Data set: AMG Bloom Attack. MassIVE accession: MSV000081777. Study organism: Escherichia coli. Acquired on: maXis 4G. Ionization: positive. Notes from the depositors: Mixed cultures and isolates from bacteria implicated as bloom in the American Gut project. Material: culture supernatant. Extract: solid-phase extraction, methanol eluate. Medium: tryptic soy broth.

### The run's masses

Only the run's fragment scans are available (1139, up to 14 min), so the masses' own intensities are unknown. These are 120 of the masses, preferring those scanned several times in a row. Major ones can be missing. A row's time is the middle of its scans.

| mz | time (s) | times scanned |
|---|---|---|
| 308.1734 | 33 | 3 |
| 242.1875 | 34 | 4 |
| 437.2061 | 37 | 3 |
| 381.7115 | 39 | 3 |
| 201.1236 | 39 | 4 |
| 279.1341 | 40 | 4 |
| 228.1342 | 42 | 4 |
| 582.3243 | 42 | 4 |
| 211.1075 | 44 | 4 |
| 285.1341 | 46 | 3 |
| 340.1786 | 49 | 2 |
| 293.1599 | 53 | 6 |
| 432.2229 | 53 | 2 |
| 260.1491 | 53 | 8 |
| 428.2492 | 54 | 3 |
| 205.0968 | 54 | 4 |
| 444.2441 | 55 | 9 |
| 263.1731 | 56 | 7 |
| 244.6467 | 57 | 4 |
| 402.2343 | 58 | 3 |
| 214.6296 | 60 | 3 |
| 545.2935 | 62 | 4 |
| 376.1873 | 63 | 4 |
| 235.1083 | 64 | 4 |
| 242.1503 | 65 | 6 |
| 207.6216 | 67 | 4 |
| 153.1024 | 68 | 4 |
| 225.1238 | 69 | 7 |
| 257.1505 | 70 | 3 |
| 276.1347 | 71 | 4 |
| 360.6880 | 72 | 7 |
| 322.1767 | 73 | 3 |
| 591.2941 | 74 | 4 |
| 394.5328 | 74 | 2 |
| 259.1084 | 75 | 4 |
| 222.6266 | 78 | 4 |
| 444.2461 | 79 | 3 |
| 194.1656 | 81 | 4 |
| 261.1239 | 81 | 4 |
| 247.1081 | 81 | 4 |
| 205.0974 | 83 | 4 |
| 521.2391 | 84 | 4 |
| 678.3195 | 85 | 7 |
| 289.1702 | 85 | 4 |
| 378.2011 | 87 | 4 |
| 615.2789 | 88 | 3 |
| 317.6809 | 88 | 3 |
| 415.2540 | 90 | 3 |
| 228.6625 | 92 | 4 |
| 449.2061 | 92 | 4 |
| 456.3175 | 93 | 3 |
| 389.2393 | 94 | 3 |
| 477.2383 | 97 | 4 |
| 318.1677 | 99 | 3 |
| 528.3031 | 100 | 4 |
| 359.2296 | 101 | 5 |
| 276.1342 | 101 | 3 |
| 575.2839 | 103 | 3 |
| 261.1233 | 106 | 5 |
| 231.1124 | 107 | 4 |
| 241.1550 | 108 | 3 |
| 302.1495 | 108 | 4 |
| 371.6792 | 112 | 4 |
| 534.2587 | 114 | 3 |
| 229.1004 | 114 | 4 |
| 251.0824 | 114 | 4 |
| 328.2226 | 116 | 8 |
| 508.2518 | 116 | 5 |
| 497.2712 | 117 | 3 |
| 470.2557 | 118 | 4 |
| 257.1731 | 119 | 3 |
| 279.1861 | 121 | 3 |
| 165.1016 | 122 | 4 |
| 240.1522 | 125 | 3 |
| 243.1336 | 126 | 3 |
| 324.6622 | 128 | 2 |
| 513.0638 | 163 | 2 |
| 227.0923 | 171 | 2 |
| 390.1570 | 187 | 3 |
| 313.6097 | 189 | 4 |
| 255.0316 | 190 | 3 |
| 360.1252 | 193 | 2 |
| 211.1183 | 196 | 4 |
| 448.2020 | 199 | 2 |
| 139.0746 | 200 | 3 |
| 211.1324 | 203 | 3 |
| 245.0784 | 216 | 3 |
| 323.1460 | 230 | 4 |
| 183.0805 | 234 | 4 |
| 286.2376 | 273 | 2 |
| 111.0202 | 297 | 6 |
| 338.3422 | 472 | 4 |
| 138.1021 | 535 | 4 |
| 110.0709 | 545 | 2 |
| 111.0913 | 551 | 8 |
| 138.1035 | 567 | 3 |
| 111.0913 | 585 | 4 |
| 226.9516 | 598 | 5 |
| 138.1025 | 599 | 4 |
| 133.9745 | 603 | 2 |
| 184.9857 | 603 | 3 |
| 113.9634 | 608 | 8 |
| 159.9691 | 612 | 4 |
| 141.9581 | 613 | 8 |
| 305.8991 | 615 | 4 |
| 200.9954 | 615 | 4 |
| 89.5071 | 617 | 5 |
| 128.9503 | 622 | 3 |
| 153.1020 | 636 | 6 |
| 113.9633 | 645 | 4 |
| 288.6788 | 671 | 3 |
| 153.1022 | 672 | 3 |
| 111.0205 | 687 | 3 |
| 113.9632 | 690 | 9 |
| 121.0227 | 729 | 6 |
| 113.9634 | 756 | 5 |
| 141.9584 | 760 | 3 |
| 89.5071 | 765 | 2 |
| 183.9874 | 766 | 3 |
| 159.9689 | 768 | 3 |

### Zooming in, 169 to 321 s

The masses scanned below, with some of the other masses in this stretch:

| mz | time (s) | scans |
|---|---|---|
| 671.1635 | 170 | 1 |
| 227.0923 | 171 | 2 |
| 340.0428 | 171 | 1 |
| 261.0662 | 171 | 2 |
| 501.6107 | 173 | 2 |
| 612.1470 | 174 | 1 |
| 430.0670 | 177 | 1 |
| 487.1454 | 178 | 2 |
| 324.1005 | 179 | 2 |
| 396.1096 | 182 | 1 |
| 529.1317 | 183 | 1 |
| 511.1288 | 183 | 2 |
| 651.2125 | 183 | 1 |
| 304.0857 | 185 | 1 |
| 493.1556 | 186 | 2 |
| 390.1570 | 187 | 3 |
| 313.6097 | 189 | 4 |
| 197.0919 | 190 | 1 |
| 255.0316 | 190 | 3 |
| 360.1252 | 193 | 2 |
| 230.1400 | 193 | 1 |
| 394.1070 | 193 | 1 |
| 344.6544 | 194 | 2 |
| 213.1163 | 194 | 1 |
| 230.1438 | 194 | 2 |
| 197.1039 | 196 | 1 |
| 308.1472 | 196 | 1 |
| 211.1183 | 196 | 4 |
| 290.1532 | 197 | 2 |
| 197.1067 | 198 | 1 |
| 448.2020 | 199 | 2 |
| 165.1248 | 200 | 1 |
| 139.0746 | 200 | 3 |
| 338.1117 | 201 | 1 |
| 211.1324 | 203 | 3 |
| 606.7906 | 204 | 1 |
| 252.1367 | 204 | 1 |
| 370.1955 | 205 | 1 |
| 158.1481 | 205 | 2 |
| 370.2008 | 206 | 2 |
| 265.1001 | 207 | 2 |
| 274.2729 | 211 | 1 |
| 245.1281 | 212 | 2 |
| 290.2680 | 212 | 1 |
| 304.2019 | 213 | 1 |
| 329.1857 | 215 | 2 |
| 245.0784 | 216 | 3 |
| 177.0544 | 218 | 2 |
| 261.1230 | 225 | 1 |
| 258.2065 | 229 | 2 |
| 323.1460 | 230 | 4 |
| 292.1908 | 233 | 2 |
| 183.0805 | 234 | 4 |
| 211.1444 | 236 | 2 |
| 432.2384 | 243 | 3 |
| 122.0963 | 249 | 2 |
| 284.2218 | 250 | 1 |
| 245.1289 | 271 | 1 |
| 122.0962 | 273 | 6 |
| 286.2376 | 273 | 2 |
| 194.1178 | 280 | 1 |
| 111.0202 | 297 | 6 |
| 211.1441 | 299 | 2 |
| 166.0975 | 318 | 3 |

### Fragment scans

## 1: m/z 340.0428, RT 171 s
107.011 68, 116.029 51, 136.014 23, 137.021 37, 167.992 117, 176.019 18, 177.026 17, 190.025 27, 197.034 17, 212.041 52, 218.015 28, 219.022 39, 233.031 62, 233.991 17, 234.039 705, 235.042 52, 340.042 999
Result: Ranked ion formulas (unconfirmed): C13H14N3O4S2+, score 0.51. Top candidate: [M+H]+ of C13H13N3O4S2. Under C13H14N3O4S2+: peaks explained: 234.039 C12H12NS2+, 219.022 C10H7N2O2S+, 167.992 C7H6NS2+, 137.021 C3H9N2S2+. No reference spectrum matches.

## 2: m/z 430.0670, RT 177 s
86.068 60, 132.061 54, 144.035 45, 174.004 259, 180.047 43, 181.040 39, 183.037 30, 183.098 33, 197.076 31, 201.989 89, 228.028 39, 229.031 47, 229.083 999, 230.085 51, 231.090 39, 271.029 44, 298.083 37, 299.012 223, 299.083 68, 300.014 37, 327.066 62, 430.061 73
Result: Formula: undetermined. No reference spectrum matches.

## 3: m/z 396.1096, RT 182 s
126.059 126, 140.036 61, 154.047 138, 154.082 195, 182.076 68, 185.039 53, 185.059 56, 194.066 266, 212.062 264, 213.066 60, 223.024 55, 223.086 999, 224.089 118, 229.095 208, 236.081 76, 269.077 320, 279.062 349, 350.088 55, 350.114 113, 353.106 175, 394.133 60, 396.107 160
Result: Precursor loses HNCO to 353.106. Ranked ion formulas (unconfirmed): C18H18F3N3O2P+, score 0.09. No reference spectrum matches.

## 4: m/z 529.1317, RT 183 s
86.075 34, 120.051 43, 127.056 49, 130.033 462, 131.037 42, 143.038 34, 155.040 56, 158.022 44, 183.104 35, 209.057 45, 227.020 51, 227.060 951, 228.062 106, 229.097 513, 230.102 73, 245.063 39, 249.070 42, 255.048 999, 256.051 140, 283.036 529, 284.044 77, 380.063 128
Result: Ranked ion formulas (unconfirmed): C22H29N2O9S2+, score 0.11. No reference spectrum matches.

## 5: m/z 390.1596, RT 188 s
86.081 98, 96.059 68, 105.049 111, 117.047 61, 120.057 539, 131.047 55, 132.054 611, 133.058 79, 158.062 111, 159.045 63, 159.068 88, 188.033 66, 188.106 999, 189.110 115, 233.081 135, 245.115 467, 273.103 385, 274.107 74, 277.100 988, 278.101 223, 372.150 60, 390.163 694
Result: Formula: undetermined. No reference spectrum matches.

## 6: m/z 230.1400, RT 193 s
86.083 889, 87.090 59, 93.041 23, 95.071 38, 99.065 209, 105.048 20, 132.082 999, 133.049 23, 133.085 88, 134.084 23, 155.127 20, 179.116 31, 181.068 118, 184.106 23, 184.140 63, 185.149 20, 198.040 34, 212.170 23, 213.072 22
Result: Ranked ion formulas (unconfirmed): C12H16N5+, score 0.57. Under C12H16N5+: peaks explained: 132.082 C9H10N+, 87.090 C4H11N2+. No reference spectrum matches.

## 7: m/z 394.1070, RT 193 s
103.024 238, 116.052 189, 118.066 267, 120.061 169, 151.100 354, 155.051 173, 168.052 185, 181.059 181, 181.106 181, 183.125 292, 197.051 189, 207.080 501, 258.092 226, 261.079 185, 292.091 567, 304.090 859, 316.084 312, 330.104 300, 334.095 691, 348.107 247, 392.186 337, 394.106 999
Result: Ranked ion formulas (unconfirmed): C15H19F3N3O4S+, score 0.46. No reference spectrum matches.

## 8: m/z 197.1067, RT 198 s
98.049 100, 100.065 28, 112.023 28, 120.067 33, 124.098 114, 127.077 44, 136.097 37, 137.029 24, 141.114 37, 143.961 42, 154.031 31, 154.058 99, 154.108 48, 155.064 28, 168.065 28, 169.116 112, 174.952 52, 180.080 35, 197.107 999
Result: Precursor loses NH3 to 180.080. By mass alone: 136.097 C5H14NO3+, 127.077 C7H11O2+. Formula: undetermined. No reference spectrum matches.

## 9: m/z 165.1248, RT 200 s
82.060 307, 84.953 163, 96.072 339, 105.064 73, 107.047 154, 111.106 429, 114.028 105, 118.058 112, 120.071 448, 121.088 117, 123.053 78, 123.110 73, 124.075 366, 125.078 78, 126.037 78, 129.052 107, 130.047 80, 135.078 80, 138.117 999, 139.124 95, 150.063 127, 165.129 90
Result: Formula: undetermined. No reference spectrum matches.

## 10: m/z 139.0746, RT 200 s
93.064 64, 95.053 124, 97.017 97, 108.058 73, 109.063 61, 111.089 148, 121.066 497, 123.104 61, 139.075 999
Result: Precursor loses CH2O to 109.063. Ranked ion formulas (unconfirmed): C8H11O2+, score 0.88. Top candidate: [M+H]+ of C8H10O2. Under C8H11O2+: assigned product ions: 121.066 C8H9O+, 109.063 C7H9O+. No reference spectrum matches.

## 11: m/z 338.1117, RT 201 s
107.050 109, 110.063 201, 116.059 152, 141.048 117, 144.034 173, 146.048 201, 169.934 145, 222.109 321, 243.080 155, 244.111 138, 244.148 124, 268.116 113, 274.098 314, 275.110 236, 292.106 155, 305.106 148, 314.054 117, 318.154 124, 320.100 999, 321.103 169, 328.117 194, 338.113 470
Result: Precursor loses H2O to 320.100, CH2O2 to 292.106. Ranked ion formulas (unconfirmed): C16H15F3N3O2+, score 0.18. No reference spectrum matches.

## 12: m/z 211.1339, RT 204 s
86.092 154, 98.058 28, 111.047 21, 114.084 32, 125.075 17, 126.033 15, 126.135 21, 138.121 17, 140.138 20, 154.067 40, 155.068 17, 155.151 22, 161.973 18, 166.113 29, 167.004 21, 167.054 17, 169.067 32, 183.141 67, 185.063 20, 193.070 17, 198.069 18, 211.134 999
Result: Precursor loses CH3NO to 166.113. Formula: undetermined. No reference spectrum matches.

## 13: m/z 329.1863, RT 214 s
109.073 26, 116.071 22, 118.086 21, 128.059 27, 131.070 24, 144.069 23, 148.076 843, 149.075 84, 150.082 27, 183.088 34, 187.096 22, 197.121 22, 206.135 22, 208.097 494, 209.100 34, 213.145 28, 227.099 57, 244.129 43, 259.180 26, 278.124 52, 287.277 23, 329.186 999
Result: Best ion formula, uncertain: C19H25N2O3+.
Peaks: 329.186 C19H25N2O3+ precursor | 208.097 C11H14NO3+ | 148.076 C9H10NO+

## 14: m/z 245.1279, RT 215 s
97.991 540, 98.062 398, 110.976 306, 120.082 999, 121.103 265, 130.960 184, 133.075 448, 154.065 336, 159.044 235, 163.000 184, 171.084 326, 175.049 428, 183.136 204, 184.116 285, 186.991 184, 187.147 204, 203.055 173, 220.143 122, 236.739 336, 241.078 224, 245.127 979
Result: The ion is C14H17N2O2+. A better scan would help confirm this.

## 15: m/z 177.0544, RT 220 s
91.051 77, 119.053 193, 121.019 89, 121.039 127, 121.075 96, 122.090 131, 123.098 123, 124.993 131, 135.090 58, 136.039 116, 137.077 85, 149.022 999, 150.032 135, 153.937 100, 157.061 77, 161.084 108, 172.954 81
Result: [M+H-H2O]+ of C10H10O4; best candidate, uncertain: Monoethyl phthalate, CCOC(=O)c1ccccc1C(=O)O. A better scan would help confirm this.
Structure candidates for C10H10O4 [M+H-H2O]+, most likely first: Monoethyl phthalate, CCOC(=O)c1ccccc1C(=O)O 0.70 | none of these 0.30
Peaks: 149.022 C8H5O3+ loss of C2H4

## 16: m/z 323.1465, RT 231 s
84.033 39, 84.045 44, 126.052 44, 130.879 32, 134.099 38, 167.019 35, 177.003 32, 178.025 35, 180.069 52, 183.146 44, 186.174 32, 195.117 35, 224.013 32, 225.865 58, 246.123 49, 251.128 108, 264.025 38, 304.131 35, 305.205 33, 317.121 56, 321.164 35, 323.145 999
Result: Best ion formula, uncertain: C15H24NaO6+. Another ion of the same compound would help confirm this.

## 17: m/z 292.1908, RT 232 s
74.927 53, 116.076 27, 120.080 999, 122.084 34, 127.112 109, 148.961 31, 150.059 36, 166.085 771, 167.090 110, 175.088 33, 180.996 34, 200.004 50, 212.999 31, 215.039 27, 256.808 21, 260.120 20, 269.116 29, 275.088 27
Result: Likely formula C17H25NO3 ([M+H]+, ion C17H26NO3+). A better scan would help confirm this.
Structure candidates for C17H25NO3 [M+H]+, most likely first: Phe-C8:0, CCCCCCCC(=O)NC(Cc1ccccc1)C(=O)O 0.19 | CC(C)CCCCC(=O)NC(Cc1ccccc1)C(=O)O (in silico) 0.03 | none of these 0.78
Peaks: 166.085 C9H12NO2+ | 127.112 C8H15O+ | 120.080 C8H10N+

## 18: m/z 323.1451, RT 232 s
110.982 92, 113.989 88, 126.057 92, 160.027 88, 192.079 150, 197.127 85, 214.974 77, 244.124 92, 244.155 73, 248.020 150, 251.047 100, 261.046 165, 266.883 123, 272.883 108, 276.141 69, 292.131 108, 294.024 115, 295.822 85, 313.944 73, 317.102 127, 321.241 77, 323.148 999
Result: Best ion formula, uncertain: C15H24NaO6+. Another ion of the same compound would help confirm this.

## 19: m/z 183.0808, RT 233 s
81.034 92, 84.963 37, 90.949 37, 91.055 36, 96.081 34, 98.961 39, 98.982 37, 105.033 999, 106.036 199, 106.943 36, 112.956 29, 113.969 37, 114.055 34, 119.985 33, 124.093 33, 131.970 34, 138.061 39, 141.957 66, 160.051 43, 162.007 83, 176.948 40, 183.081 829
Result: [M+H]+ of C13H10O; best candidate, uncertain: Benzophenone, O=C(c1ccccc1)c1ccccc1.
Structure candidates for C13H10O [M+H]+, most likely first: Benzophenone, O=C(c1ccccc1)c1ccccc1 0.57 | Carlina oxide, C(#Cc1ccco1)Cc1ccccc1 0.07 | none of these 0.36
Peaks: 183.081 C13H11O+ precursor | 105.033 C7H5O+ loss of C6H6 | 81.034 C5H5O+

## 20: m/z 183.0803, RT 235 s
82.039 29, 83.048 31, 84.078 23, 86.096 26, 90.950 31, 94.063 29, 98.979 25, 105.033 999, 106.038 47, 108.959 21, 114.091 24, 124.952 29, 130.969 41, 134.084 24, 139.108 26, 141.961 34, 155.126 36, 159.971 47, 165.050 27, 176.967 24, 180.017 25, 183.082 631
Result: [M+H]+ of C13H10O, probably Benzophenone, O=C(c1ccccc1)c1ccccc1. Likely class: Benzene and substituted derivatives. A better scan would help confirm this.
Structure candidates for C13H10O [M+H]+, most likely first: Benzophenone, O=C(c1ccccc1)c1ccccc1 0.87 | none of these 0.13
Peaks: 183.082 C13H11O+ precursor | 105.033 C7H5O+ benzoyl

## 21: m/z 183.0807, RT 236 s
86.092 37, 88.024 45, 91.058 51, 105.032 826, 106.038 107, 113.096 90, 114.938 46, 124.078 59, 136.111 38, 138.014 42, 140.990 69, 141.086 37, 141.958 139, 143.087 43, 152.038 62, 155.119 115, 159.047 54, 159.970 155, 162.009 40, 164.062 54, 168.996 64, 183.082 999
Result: [M+H]+ of C13H10O; best candidate, uncertain: Benzophenone, O=C(c1ccccc1)c1ccccc1.
Structure candidates for C13H10O [M+H]+, most likely first: Benzophenone, O=C(c1ccccc1)c1ccccc1 0.57 | Atractylodin, CC=CC#CC#CC=Cc1ccco1 0.05 | none of these 0.38
Peaks: 183.082 C13H11O+ precursor | 105.032 C7H5O+ loss of C6H6

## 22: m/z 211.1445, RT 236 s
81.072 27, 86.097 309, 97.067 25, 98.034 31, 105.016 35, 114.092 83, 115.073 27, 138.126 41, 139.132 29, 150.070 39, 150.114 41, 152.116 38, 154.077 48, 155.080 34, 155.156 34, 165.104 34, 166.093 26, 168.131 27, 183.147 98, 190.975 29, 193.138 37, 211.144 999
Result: [M+H]+ of C11H18N2O2; a weak lead is Cyclo(proline-leucine), CC(C)CC1NC(=O)C2CCCN2C1=O or something close to it. Likely class: Carboxylic acids and derivatives.
Structure candidates for C11H18N2O2 [M+H]+, most likely first: Cyclo(proline-leucine), CC(C)CC1NC(=O)C2CCCN2C1=O 0.34 | CCCCC1NC(=O)C2CCCN2C1=O 0.03 | none of these 0.63
Peaks: 211.144 C11H19N2O2+ precursor | 183.147 C10H19N2O+ loss of CO | 155.080 C7H11N2O2+ loss of C4H8 | 138.126 C9H16N+ loss of C2H3NO2 | 114.092 C6H12NO+ loss of C5H7NO | 86.097 C5H12N+

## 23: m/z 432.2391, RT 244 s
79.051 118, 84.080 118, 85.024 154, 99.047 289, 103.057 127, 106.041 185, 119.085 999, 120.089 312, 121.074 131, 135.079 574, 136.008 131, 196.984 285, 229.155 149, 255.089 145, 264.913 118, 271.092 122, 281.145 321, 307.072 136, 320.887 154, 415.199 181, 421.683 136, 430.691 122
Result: Best ion formula, uncertain: C24H34NO6+. Much of the strong signal is not assigned to this ion.

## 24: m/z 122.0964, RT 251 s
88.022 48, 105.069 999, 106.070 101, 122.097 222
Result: The ion is C8H12N+. Likely class: Benzene and substituted derivatives. A better scan would help confirm this.
Peaks: 122.097 C8H12N+ precursor | 105.069 C8H9+ loss of NH3

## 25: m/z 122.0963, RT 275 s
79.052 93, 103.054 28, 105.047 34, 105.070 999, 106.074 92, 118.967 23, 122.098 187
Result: The ion is C8H12N+. Likely class: Benzene and substituted derivatives. A better scan would help confirm this.
Peaks: 122.098 C8H12N+ precursor | 105.070 C8H9+ loss of NH3

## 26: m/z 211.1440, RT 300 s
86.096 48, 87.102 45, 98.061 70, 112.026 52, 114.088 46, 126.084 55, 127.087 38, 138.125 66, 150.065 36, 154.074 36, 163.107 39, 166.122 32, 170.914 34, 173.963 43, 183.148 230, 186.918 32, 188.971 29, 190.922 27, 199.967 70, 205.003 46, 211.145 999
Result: [M+H]+ of C11H18N2O2; a weak lead is Cyclo(proline-leucine), CC(C)CC1NC(=O)C2CCCN2C1=O or something close to it.

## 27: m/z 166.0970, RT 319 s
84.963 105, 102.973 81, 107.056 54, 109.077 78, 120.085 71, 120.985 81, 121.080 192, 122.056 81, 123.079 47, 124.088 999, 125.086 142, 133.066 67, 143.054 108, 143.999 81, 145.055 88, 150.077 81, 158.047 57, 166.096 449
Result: The ion is C8H12N3O+. A better scan would help confirm this.

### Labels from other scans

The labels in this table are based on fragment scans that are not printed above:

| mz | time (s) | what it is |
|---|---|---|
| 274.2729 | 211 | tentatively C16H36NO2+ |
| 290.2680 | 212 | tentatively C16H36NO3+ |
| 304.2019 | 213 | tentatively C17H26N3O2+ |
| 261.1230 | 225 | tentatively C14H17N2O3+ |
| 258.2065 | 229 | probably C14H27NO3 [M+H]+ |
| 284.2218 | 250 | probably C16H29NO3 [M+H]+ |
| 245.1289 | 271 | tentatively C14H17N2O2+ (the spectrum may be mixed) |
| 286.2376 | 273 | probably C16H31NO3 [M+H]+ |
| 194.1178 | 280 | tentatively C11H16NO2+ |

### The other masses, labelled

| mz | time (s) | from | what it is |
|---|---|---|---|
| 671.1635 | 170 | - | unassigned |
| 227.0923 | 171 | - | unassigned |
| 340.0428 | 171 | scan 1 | unassigned |
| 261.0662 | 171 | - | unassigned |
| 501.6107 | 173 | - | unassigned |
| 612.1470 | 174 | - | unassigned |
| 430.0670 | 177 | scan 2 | unassigned |
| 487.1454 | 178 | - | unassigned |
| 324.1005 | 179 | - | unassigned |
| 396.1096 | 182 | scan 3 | unassigned |
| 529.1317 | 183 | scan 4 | unassigned |
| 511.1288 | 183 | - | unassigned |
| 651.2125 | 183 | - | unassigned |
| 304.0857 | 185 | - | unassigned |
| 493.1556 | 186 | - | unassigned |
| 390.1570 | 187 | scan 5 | unassigned |
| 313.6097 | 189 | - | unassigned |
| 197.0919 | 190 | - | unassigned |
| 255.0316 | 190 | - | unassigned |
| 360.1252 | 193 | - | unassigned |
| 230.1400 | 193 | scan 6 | unassigned |
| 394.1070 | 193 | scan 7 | unassigned |
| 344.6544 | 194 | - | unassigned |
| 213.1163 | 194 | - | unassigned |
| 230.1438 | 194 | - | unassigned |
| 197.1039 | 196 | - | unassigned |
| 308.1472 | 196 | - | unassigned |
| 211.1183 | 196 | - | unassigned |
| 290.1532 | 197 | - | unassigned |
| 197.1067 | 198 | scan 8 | unassigned |
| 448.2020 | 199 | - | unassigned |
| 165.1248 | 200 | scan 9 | unassigned |
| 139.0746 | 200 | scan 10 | unassigned |
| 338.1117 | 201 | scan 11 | unassigned |
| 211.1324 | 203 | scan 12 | unassigned |
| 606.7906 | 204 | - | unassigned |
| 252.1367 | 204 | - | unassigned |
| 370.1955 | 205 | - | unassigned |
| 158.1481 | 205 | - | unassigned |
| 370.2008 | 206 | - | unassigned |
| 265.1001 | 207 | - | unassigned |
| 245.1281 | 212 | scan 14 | probably C14H17N2O2+ |
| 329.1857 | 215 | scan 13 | tentatively C19H25N2O3+ |
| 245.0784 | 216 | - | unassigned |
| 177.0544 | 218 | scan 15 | tentatively Monoethyl phthalate, C10H10O4 [M+H-H2O]+, usually a lab contaminant |
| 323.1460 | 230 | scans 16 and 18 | tentatively C15H24NaO6+ |
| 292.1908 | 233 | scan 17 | probably C17H25NO3 [M+H]+ |
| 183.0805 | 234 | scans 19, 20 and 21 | likely Benzophenone, C13H10O [M+H]+, usually a lab contaminant |
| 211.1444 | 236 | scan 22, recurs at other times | tentatively Cyclo(proline-leucine) or an isomer, C11H18N2O2 [M+H]+ (perhaps background, or a peak's tail) |
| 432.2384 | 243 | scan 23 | tentatively C24H34NO6+ (the spectrum may be mixed) |
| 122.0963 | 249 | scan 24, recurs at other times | probably C8H12N+ (perhaps background, or a peak's tail) |
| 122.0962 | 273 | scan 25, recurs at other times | probably C8H12N+ (perhaps background, or a peak's tail) |
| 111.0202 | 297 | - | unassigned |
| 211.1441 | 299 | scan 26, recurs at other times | tentatively Cyclo(proline-leucine) or an isomer, C11H18N2O2 [M+H]+ (perhaps background, or a peak's tail) |
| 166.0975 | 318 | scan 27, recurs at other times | probably C8H12N3O+ (perhaps background, or a peak's tail) |